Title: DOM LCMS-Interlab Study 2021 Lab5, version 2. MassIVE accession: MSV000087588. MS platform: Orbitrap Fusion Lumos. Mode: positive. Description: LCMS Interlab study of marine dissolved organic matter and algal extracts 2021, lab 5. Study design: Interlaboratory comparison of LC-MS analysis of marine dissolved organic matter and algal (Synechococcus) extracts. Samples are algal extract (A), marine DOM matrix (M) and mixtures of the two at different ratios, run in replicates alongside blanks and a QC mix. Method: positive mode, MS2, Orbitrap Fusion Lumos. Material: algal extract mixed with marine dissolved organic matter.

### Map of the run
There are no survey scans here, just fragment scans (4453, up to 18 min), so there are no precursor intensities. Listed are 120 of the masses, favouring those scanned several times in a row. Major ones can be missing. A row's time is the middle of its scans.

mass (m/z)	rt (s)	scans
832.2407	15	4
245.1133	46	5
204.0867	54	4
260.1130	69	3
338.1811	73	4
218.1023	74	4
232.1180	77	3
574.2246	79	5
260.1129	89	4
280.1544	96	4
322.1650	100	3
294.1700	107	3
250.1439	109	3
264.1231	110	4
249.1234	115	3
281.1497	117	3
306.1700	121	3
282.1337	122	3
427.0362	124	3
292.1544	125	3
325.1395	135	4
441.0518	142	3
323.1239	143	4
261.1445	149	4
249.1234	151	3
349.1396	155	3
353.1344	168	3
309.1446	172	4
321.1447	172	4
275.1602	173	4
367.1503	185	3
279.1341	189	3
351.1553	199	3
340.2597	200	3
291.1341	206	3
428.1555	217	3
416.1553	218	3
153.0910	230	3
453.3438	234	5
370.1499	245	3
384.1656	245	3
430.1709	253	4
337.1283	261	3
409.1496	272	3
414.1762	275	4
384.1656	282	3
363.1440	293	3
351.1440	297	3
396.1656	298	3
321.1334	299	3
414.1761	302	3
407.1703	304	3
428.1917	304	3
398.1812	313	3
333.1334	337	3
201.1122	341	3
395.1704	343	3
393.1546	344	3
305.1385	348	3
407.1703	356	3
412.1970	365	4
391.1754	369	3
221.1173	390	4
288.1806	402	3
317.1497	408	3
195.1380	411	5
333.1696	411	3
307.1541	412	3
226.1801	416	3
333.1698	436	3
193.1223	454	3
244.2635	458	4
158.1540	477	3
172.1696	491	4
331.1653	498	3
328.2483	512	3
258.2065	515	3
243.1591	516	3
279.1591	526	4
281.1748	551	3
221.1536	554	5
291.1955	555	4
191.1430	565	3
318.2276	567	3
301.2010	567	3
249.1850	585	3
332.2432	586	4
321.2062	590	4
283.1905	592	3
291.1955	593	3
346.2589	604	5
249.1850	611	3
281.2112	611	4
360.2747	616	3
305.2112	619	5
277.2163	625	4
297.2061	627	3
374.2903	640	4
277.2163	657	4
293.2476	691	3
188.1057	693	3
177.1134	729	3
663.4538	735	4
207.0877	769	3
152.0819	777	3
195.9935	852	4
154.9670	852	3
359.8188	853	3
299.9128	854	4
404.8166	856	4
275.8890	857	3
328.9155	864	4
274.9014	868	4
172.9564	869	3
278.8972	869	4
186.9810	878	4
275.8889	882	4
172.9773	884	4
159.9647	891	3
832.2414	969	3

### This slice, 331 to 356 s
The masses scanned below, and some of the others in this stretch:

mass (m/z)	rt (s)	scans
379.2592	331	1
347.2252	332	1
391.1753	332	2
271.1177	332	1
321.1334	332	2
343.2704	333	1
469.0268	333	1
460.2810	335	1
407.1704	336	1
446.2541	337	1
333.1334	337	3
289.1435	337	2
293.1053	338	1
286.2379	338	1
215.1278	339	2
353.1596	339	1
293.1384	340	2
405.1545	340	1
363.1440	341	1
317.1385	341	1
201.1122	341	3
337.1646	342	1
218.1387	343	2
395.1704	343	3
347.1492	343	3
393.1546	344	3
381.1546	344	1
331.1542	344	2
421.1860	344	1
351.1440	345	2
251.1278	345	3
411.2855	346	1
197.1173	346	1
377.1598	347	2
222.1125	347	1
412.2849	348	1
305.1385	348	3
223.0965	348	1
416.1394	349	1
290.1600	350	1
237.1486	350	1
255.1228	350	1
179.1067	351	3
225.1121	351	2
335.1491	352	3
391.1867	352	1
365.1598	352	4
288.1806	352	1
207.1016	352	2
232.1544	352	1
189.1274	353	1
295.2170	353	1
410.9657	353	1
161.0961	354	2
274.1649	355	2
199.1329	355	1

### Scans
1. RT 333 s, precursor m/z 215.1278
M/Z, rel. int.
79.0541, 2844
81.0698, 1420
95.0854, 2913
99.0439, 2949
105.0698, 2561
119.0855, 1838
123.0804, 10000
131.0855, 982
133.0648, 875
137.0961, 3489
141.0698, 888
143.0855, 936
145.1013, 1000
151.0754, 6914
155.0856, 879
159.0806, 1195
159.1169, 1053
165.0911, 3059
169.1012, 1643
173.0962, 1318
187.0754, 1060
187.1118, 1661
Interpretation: C11H19O4+; most likely C11H18O4 as [M+H]+. No structure assigned.
Peaks: 79.0541: C6H7+; 81.0698: C6H9+; 95.0854: C7H11+; 99.0439: C5H7O2+; 105.0698: C8H9+; 119.0855: C9H11+; 123.0804: C8H11O+ (loss of C3H8O3); 131.0855: C10H11+; 133.0648: C9H9O+; 137.0961: C9H13O+ (loss of C2H6O3); 143.0855: C11H11+; 151.0754: C9H11O2+; 165.0911: C10H13O2+

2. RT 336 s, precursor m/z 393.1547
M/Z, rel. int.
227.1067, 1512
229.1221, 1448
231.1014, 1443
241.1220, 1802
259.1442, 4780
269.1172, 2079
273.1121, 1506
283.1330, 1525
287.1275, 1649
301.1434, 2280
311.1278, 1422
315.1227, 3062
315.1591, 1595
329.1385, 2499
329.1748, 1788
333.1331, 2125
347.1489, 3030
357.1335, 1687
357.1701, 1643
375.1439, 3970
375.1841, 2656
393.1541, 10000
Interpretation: C20H25O8+; most likely C20H24O8 as [M+H]+. No structure assigned.
Peaks: 227.1067: C15H15O2+; 229.1221: C15H17O2+; 231.1014: C14H15O3+; 241.1220: C16H17O2+; 269.1172: C17H17O3+; 273.1121: C16H17O4+; 283.1330: C18H19O3+; 287.1275: C17H19O4+; 301.1434: C18H21O4+ (loss of C2H4O4); 311.1278: C19H19O4+; 315.1227: C18H19O5+ (loss of C2H6O3); 315.1591: C19H23O4+ (loss of CH2O4); 329.1385: C19H21O5+ (loss of CH2O2 + H2O); 333.1331: C18H21O6+ (loss of C2H4O2); 347.1489: C19H23O6+ (loss of CH2O2); 357.1335: C20H21O6+ (loss of 2 H2O); 375.1439: C20H23O7+ (loss of H2O); 393.1541: precursor

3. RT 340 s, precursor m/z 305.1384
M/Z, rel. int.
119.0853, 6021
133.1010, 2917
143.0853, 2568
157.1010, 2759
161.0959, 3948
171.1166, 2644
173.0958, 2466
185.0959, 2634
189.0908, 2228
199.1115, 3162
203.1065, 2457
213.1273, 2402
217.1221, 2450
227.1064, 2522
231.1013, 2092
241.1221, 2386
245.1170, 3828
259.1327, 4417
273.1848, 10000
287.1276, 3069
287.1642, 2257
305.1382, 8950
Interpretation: The ion is C17H21O5+.
Peaks: 119.0853: C9H11+; 133.1010: C10H13+; 143.0853: C11H11+; 157.1010: C12H13+; 161.0959: C11H13O+; 171.1166: C13H15+; 173.0958: C12H13O+; 185.0959: C13H13O+; 189.0908: C12H13O2+; 199.1115: C14H15O+; 203.1065: C13H15O2+; 213.1273: C15H17O+ (loss of C2H4O4); 217.1221: C14H17O2+ (loss of C3H4O3); 227.1064: C15H15O2+ (loss of C2H6O3); 231.1013: C14H15O3+ (loss of C3H6O2); 241.1221: C16H17O2+ (loss of CH2O2 + H2O); 245.1170: C15H17O3+ (loss of C2H4O2); 259.1327: C16H19O3+ (loss of CH2O2); 287.1276: C17H19O4+ (loss of H2O); 305.1382: precursor

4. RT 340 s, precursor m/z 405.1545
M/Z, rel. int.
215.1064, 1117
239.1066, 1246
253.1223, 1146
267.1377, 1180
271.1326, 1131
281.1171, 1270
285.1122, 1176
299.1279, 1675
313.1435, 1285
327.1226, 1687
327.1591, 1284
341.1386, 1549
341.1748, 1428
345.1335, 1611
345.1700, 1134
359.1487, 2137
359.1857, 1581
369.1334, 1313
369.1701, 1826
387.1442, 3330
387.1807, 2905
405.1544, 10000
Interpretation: The ion is C21H25O8+. A better scan would help confirm this.
Peaks: 215.1064: C14H15O2+; 239.1066: C16H15O2+; 253.1223: C17H17O2+; 267.1377: C18H19O2+; 271.1326: C17H19O3+; 281.1171: C18H17O3+; 285.1122: C17H17O4+; 299.1279: C18H19O4+; 313.1435: C19H21O4+ (loss of C2H4O4); 327.1226: C19H19O5+ (loss of C2H6O3); 327.1591: C20H23O4+ (loss of CH2O4); 341.1386: C20H21O5+ (loss of CH2O2 + H2O); 345.1335: C19H21O6+ (loss of C2H4O2); 359.1487: C20H23O6+ (loss of CH2O2); 369.1334: C21H21O6+ (loss of 2 H2O); 387.1442: C21H23O7+ (loss of H2O); 405.1544: precursor

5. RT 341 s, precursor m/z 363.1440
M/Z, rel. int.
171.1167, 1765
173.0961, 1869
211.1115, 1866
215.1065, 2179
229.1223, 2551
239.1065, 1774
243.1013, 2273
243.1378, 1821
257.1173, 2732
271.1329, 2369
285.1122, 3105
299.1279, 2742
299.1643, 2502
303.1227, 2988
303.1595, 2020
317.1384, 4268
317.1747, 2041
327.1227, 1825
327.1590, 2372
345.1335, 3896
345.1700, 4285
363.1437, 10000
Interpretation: C19H23O7+; most likely C19H22O7 as [M+H]+. No structure assigned.
Peaks: 171.1167: C13H15+; 173.0961: C12H13O+; 211.1115: C15H15O+; 215.1065: C14H15O2+; 229.1223: C15H17O2+; 239.1065: C16H15O2+; 243.1013: C15H15O3+; 243.1378: C16H19O2+; 257.1173: C16H17O3+; 271.1329: C17H19O3+ (loss of C2H4O4); 285.1122: C17H17O4+ (loss of C2H6O3); 299.1279: C18H19O4+ (loss of CH2O2 + H2O); 303.1227: C17H19O5+ (loss of C2H4O2); 317.1384: C18H21O5+ (loss of CH2O2); 327.1227: C19H19O5+ (loss of 2 H2O); 345.1335: C19H21O6+ (loss of H2O); 363.1437: precursor

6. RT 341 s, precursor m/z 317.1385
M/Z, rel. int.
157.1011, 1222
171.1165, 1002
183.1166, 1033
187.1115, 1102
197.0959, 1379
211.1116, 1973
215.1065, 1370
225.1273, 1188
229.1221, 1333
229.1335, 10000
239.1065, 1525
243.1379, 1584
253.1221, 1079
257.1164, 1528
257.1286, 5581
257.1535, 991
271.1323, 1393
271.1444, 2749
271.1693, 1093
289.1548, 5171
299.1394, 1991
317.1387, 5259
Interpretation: Tentative composition C18H21O5+.

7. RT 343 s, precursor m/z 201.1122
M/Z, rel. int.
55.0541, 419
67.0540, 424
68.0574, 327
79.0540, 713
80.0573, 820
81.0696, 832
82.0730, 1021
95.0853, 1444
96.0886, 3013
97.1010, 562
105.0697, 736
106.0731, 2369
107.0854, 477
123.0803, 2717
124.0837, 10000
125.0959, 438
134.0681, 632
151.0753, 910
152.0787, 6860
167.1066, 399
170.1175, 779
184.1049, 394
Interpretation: The ion is C10H17O4+. A better scan would help confirm this. Much of the strong signal is not assigned to this ion.

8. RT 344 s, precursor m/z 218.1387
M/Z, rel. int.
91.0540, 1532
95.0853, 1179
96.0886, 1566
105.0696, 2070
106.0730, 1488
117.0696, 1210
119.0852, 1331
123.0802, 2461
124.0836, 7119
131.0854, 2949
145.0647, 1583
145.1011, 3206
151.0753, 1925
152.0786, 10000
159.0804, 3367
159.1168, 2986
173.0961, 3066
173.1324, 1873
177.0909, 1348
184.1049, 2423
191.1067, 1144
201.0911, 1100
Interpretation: C10H20NO4+; most likely C10H16O4 as [M+NH4]+. No structure assigned. Much of the strong signal is not assigned to this ion.

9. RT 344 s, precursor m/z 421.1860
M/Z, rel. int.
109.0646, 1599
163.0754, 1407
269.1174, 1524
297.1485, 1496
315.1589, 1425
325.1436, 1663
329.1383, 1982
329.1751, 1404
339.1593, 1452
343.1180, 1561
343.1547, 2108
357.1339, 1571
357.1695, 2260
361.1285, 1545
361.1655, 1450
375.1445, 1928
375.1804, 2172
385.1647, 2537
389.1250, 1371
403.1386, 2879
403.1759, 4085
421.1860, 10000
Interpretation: C22H29O8+; most likely C22H28O8 as [M+H]+. No structure assigned.
Peaks: 109.0646: C7H9O+; 163.0754: C10H11O2+; 269.1174: C17H17O3+; 297.1485: C19H21O3+; 315.1589: C19H23O4+; 325.1436: C20H21O4+; 329.1383: C19H21O5+ (loss of C3H8O3); 329.1751: C20H25O4+ (loss of C2H4O4); 339.1593: C21H23O4+; 343.1180: C19H19O6+; 357.1695: C21H25O5+ (loss of CH2O2 + H2O); 361.1285: C19H21O7+ (loss of C3H8O); 375.1804: C21H27O6+ (loss of CH2O2); 385.1647: C22H25O6+ (loss of 2 H2O); 421.1860: precursor

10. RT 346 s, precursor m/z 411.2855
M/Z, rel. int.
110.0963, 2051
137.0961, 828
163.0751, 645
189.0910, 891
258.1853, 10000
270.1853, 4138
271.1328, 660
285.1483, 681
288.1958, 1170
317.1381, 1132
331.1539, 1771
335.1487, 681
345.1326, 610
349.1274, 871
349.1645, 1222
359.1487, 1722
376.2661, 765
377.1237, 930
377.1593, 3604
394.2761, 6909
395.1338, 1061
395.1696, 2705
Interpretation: Fragments with one fitting formula: 137.0961 C9H13O+, 110.0963 C7H12N+.

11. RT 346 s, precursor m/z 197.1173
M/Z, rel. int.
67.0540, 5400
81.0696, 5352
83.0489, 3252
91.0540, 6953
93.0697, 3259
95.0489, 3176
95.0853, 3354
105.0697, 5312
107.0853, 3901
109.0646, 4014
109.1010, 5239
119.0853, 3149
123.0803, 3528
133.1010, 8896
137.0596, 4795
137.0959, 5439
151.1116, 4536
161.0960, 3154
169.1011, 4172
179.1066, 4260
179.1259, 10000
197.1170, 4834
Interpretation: The ion is C11H17O3+.
Peaks: 67.0540: C5H7+; 81.0696: C6H9+; 83.0489: C5H7O+; 91.0540: C7H7+; 93.0697: C7H9+; 95.0489: C6H7O+; 95.0853: C7H11+; 105.0697: C8H9+ (loss of C3H8O3); 107.0853: C8H11+ (loss of C3H6O3); 109.0646: C7H9O+ (loss of C4H8O2); 109.1010: C8H13+ (loss of C3H4O3); 119.0853: C9H11+ (loss of C2H6O3); 123.0803: C8H11O+ (loss of C3H6O2); 133.1010: C10H13+ (loss of CH2O2 + H2O); 137.0596: C8H9O2+ (loss of C3H8O); 137.0959: C9H13O+ (loss of C2H4O2); 151.1116: C10H15O+ (loss of CH2O2); 161.0960: C11H13O+ (loss of 2 H2O); 179.1066: C11H15O2+ (loss of H2O); 197.1170: precursor
Possible structures for C11H16O3 [M+H]+ (probability): Loliolide, CC1(C)CC(O)CC2(C)OC(=O)C=C12 0.16; 6-butyl-3-methyl-6,6a-dihydro-4H-furo[3,4-b]furan-2-one, CCCCC1OCC2=C(C)C(=O)OC21 0.04; not listed 0.80

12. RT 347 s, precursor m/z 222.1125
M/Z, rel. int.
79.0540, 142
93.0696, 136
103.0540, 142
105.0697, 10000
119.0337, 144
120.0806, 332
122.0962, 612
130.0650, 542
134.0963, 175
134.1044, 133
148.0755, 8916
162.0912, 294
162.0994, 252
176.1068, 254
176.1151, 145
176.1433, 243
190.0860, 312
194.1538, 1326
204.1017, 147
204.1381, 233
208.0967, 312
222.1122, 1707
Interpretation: C12H16NO3+; most likely C12H15NO3 as [M+H]+. No structure assigned.
Peaks: 105.0697: C8H9+; 122.0962: C8H12N+; 130.0650: C9H8N+ (loss of C3H8O3); 148.0755: C9H10NO+ (loss of C3H6O2); 222.1122: precursor
Possible structures for C12H15NO3 [M+H]+ (probability): methyl 3-oxo-3-(2-phenylethylamino)propanoate, COC(=O)CC(=O)NCCc1ccccc1 0.18; O=C(O)CCC(=O)NCCc1ccccc1 0.04; not listed 0.78

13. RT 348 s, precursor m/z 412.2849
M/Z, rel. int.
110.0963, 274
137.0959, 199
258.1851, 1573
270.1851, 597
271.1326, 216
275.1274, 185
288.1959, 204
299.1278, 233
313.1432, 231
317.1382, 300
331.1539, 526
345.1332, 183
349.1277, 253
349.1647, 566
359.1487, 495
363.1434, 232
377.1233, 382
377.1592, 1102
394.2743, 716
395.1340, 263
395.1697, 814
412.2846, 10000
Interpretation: The ion is C26H38NO3+.

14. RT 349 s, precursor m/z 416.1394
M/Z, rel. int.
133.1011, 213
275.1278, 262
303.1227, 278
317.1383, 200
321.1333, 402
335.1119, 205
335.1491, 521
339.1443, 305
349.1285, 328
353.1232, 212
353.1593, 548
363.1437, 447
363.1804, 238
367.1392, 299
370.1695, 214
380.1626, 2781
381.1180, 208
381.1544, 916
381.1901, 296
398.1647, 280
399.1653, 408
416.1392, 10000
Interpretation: Neutral losses: HCl to 380.1626. Fragments with one fitting formula: 133.1011 C10H13+.

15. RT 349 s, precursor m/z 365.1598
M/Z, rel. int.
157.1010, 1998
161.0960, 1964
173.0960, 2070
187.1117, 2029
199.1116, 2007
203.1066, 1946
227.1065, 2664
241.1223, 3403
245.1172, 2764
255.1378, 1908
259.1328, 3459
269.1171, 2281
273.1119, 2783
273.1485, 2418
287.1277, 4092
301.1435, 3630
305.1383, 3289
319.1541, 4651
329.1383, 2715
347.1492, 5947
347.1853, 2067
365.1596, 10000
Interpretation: C19H25O7+; most likely C19H24O7 as [M+H]+. No structure assigned.
Peaks: 157.1010: C12H13+; 161.0960: C11H13O+; 173.0960: C12H13O+; 187.1117: C13H15O+; 199.1116: C14H15O+; 203.1066: C13H15O2+; 227.1065: C15H15O2+; 241.1223: C16H17O2+; 245.1172: C15H17O3+; 255.1378: C17H19O2+; 259.1328: C16H19O3+; 269.1171: C17H17O3+; 273.1119: C16H17O4+ (loss of C3H8O3); 273.1485: C17H21O3+ (loss of C2H4O4); 287.1277: C17H19O4+ (loss of C2H6O3); 301.1435: C18H21O4+ (loss of CH2O2 + H2O); 305.1383: C17H21O5+ (loss of C2H4O2); 319.1541: C18H23O5+ (loss of CH2O2); 329.1383: C19H21O5+ (loss of 2 H2O); 347.1492: C19H23O6+ (loss of H2O); 365.1596: precursor

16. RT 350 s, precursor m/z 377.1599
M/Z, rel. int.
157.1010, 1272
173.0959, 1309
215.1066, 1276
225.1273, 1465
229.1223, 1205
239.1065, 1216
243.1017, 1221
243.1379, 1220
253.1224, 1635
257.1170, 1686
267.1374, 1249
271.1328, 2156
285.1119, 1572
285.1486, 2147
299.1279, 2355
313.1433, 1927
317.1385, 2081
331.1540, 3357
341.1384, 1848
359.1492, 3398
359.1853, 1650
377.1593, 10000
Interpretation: The ion is C20H25O7+.
Peaks: 157.1010: C12H13+; 173.0959: C12H13O+; 215.1066: C14H15O2+; 225.1273: C16H17O+; 229.1223: C15H17O2+; 239.1065: C16H15O2+; 243.1017: C15H15O3+; 243.1379: C16H19O2+; 253.1224: C17H17O2+; 257.1170: C16H17O3+; 267.1374: C18H19O2+; 271.1328: C17H19O3+; 285.1119: C17H17O4+ (loss of C3H8O3); 285.1486: C18H21O3+ (loss of C2H4O4); 299.1279: C18H19O4+ (loss of C2H6O3); 313.1433: C19H21O4+ (loss of CH2O2 + H2O); 317.1385: C18H21O5+ (loss of C2H4O2); 331.1540: C19H23O5+ (loss of CH2O2); 341.1384: C20H21O5+ (loss of 2 H2O); 359.1492: C20H23O6+ (loss of H2O); 377.1593: precursor

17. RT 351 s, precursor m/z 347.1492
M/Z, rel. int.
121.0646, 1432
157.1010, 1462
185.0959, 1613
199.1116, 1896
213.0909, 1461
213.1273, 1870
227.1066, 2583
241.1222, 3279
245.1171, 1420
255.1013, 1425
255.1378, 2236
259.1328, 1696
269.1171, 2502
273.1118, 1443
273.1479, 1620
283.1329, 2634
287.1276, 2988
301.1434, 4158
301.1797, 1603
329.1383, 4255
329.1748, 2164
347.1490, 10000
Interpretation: The ion is C19H23O6+.
Peaks: 121.0646: C8H9O+; 157.1010: C12H13+; 185.0959: C13H13O+; 199.1116: C14H15O+; 213.0909: C14H13O2+; 213.1273: C15H17O+; 227.1066: C15H15O2+; 241.1222: C16H17O2+; 245.1171: C15H17O3+; 255.1013: C16H15O3+ (loss of C3H8O3); 255.1378: C17H19O2+ (loss of C2H4O4); 259.1328: C16H19O3+ (loss of C3H4O3); 269.1171: C17H17O3+ (loss of C2H6O3); 273.1118: C16H17O4+ (loss of C3H6O2); 273.1479: C17H21O3+ (loss of C2H2O3); 283.1329: C18H19O3+ (loss of CH2O2 + H2O); 287.1276: C17H19O4+ (loss of C2H4O2); 301.1434: C18H21O4+ (loss of CH2O2); 329.1383: C19H21O5+ (loss of H2O); 347.1490: precursor

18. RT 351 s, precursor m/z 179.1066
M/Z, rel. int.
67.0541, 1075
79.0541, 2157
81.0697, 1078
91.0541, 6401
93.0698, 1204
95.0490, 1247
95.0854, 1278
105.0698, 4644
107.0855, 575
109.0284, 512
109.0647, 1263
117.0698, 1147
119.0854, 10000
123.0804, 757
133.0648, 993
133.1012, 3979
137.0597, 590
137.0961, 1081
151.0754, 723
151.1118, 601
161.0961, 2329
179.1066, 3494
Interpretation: The ion is C11H15O2+.
Peaks: 67.0541: C5H7+; 79.0541: C6H7+; 81.0697: C6H9+ (loss of C5H6O2); 91.0541: C7H7+ (loss of C4H8O2); 93.0698: C7H9+ (loss of C4H6O2); 95.0490: C6H7O+ (loss of C5H8O); 95.0854: C7H11+ (loss of C4H4O2); 105.0698: C8H9+ (loss of C3H6O2); 107.0855: C8H11+ (loss of C3H4O2); 109.0284: C6H5O2+ (loss of C5H10); 109.0647: C7H9O+ (loss of C4H6O); 117.0698: C9H9+ (loss of C2H6O2); 119.0854: C9H11+ (loss of C2H4O2); 123.0804: C8H11O+ (loss of C3H4O); 133.0648: C9H9O+ (loss of C2H6O); 133.1012: C10H13+ (loss of CH2O2); 137.0597: C8H9O2+ (loss of C3H6); 137.0961: C9H13O+ (loss of C2H2O); 151.0754: C9H11O2+ (loss of C2H4); 151.1118: C10H15O+ (loss of CO); 161.0961: C11H13O+ (loss of H2O); 179.1066: precursor

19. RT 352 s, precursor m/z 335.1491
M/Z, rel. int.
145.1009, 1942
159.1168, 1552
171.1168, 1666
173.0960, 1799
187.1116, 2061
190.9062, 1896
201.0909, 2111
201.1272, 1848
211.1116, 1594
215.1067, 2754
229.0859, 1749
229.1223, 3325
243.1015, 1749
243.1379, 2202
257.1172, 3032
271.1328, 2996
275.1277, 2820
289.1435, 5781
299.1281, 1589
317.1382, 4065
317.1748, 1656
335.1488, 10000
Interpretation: The ion is C18H23O6+.
Peaks: 145.1009: C11H13+; 159.1168: C12H15+; 171.1168: C13H15+; 173.0960: C12H13O+; 187.1116: C13H15O+; 201.0909: C13H13O2+; 201.1272: C14H17O+; 211.1116: C15H15O+; 215.1067: C14H15O2+; 229.0859: C14H13O3+; 229.1223: C15H17O2+; 243.1015: C15H15O3+ (loss of C3H8O3); 243.1379: C16H19O2+ (loss of C2H4O4); 257.1172: C16H17O3+ (loss of C2H6O3); 271.1328: C17H19O3+ (loss of CH2O2 + H2O); 275.1277: C16H19O4+ (loss of C2H4O2); 289.1435: C17H21O4+ (loss of CH2O2); 299.1281: C18H19O4+ (loss of 2 H2O); 317.1382: C18H21O5+ (loss of H2O); 335.1488: precursor

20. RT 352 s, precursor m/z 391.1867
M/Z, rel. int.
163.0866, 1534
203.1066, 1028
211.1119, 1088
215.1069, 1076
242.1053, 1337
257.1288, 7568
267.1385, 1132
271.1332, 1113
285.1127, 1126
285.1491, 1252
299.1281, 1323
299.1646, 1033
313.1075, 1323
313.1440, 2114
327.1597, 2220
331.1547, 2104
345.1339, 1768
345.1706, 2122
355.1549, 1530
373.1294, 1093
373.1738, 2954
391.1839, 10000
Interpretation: Likely metal adduct ion.

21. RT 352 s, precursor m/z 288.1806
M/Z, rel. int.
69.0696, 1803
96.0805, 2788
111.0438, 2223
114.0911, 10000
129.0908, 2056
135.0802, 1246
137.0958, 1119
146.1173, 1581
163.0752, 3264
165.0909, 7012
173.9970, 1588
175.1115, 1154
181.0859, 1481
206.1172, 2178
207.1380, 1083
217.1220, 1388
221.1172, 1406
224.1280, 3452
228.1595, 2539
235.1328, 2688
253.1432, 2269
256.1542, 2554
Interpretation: C14H26NO5+; most likely C14H25NO5 as [M+H]+. No structure assigned.
Peaks: 69.0696: C5H9+; 96.0805: C6H10N+; 111.0438: C6H7O2+; 114.0911: C6H12NO+; 129.0908: C7H13O2+; 135.0802: C9H11O+; 137.0958: C9H13O+; 146.1173: C7H16NO2+; 175.1115: C12H15O+; 206.1172: C12H16NO2+; 207.1380: C13H19O2+; 217.1220: C14H17O2+; 221.1172: C13H17O3+; 224.1280: C12H18NO3+; 228.1595: C12H22NO3+ (loss of C2H4O2); 235.1328: C14H19O3+ (loss of 2 H2O + NH3); 253.1432: C14H21O4+ (loss of H2O + NH3); 256.1542: C13H22NO4+ (loss of CH4O)

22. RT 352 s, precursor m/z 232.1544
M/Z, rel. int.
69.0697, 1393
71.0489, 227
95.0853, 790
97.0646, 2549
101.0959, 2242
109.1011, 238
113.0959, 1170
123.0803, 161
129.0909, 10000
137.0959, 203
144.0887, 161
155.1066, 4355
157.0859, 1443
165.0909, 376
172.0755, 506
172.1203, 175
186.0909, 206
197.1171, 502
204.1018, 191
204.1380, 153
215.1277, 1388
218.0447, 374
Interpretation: The ion is C11H22NO4+.
Peaks: 69.0697: C5H9+; 95.0853: C7H11+; 97.0646: C6H9O+; 101.0959: C6H13O+; 113.0959: C7H13O+; 129.0909: C7H13O2+; 155.1066: C9H15O2+ (loss of C2H7NO2); 157.0859: C8H13O3+ (loss of C3H9NO); 197.1171: C11H17O3+ (loss of H2O + NH3); 215.1277: C11H19O4+ (loss of NH3)

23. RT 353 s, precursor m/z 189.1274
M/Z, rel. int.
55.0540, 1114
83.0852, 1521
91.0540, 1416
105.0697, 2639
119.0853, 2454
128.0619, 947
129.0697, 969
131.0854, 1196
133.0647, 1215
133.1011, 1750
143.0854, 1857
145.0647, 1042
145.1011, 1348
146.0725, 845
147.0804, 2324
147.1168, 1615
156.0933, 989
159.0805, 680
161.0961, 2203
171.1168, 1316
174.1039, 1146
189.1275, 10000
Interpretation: The ion is C13H17O+.
Peaks: 55.0540: C4H7+; 83.0852: C6H11+; 91.0540: C7H7+ (loss of C6H10O); 105.0697: C8H9+ (loss of C5H8O); 119.0853: C9H11+ (loss of C4H6O); 128.0619: C10H8+•; 129.0697: C10H9+ (loss of C3H8O); 131.0854: C10H11+ (loss of C3H6O); 133.0647: C9H9O+ (loss of C4H8); 133.1011: C10H13+ (loss of C3H4O); 143.0854: C11H11+ (loss of C2H6O); 145.0647: C10H9O+ (loss of C3H8); 145.1011: C11H13+ (loss of C2H4O); 146.0725: C10H10O+•; 147.0804: C10H11O+ (loss of C3H6); 147.1168: C11H15+ (loss of C2H2O); 156.0933: C12H12+•; 159.0805: C11H11O+ (loss of C2H6); 161.0961: C11H13O+ (loss of C2H4); 171.1168: C13H15+ (loss of H2O); 174.1039: C12H14O+•; 189.1275: precursor

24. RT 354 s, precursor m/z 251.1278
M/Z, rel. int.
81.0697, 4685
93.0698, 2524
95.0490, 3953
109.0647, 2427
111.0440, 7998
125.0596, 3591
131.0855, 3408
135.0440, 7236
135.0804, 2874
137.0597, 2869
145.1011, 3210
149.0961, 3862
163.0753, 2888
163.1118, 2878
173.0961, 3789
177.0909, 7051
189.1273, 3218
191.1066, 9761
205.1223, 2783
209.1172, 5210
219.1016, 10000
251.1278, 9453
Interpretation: The ion is C14H19O4+.
Peaks: 81.0697: C6H9+; 93.0698: C7H9+; 95.0490: C6H7O+; 109.0647: C7H9O+; 111.0440: C6H7O2+; 125.0596: C7H9O2+; 131.0855: C10H11+; 135.0440: C8H7O2+; 135.0804: C9H11O+; 137.0597: C8H9O2+; 145.1011: C11H13+; 149.0961: C10H13O+; 163.0753: C10H11O2+ (loss of C4H8O2); 163.1118: C11H15O+ (loss of C3H4O3); 173.0961: C12H13O+ (loss of C2H6O3); 177.0909: C11H13O2+ (loss of C3H6O2); 189.1273: C13H17O+ (loss of CH2O3); 191.1066: C12H15O2+ (loss of C2H4O2); 205.1223: C13H17O2+ (loss of CH2O2); 209.1172: C12H17O3+ (loss of C2H2O); 219.1016: C13H15O3+ (loss of CH4O); 251.1278: precursor

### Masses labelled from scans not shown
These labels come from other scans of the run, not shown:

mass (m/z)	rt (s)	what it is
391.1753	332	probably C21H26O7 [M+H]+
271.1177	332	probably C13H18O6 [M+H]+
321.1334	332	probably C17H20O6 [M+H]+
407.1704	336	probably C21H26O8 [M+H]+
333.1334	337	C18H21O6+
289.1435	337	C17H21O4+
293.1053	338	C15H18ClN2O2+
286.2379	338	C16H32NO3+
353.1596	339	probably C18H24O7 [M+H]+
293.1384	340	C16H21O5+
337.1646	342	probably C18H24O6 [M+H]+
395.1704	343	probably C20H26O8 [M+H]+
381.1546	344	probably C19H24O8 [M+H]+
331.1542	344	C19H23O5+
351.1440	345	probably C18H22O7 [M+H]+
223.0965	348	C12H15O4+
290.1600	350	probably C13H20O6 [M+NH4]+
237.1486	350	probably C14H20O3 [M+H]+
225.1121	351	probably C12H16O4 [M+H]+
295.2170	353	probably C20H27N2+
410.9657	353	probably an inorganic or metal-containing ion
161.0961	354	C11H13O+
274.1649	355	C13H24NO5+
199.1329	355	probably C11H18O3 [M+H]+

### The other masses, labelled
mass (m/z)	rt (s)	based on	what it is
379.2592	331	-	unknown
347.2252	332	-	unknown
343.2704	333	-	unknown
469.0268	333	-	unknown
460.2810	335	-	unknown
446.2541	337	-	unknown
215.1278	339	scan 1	probably C11H18O4 [M+H]+
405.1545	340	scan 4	probably C21H25O8+
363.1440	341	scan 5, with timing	probably [M+H-H2O]+ of the molecule that gives 381.1546 (C19H24O8)
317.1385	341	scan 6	tentatively C18H21O5+
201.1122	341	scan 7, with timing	probably [M+H]+ of the molecule that gives 218.1387 (C10H16O4)
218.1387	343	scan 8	probably C10H16O4 [M+NH4]+ (the spectrum may be mixed)
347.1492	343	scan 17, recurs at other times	C19H23O6+ (perhaps background, or a peak's tail)
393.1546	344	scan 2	probably C20H24O8 [M+H]+
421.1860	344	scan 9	probably C22H28O8 [M+H]+
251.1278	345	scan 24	C14H19O4+
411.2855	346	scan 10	unknown
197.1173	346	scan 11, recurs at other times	C11H17O3+ (perhaps background, or a peak's tail)
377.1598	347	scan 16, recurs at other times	C20H25O7+ (perhaps background, or a peak's tail)
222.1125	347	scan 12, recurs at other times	probably C12H15NO3 [M+H]+ (perhaps background, or a peak's tail)
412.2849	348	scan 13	probably C26H38NO3+
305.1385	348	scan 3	C17H21O5+
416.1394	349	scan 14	unknown
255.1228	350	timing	probably [M+H-H2O]+ of the molecule that gives 290.1600 (C13H20O6)
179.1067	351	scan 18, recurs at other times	C11H15O2+ (perhaps background, or a peak's tail)
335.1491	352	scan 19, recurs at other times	C18H23O6+ (perhaps background, or a peak's tail)
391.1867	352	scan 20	probably a metal adduct ion
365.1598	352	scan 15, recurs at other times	probably C19H24O7 [M+H]+ (perhaps background, or a peak's tail)
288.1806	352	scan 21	probably C14H25NO5 [M+H]+
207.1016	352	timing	probably [M+H-H2O]+ of the molecule that gives 225.1121 (C12H16O4)
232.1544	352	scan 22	C11H22NO4+
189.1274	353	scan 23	C13H17O+

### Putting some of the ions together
- At 343 s, 2 masses probably come from one molecule, C10H16O4: 218.1387 [M+NH4]+ and 201.1122 [M+H]+.
- At 344 s, 2 masses probably come from one molecule, C19H24O8: 381.1546 [M+H]+ and 363.1440 [M+H-H2O]+.
- At 350 s, 2 masses probably come from one molecule, C13H20O6: 290.1600 [M+NH4]+ and 255.1228 [M+H-H2O]+.
- At 351 s, 2 masses probably come from one molecule, C12H16O4: 225.1121 [M+H]+ and 207.1016 [M+H-H2O]+.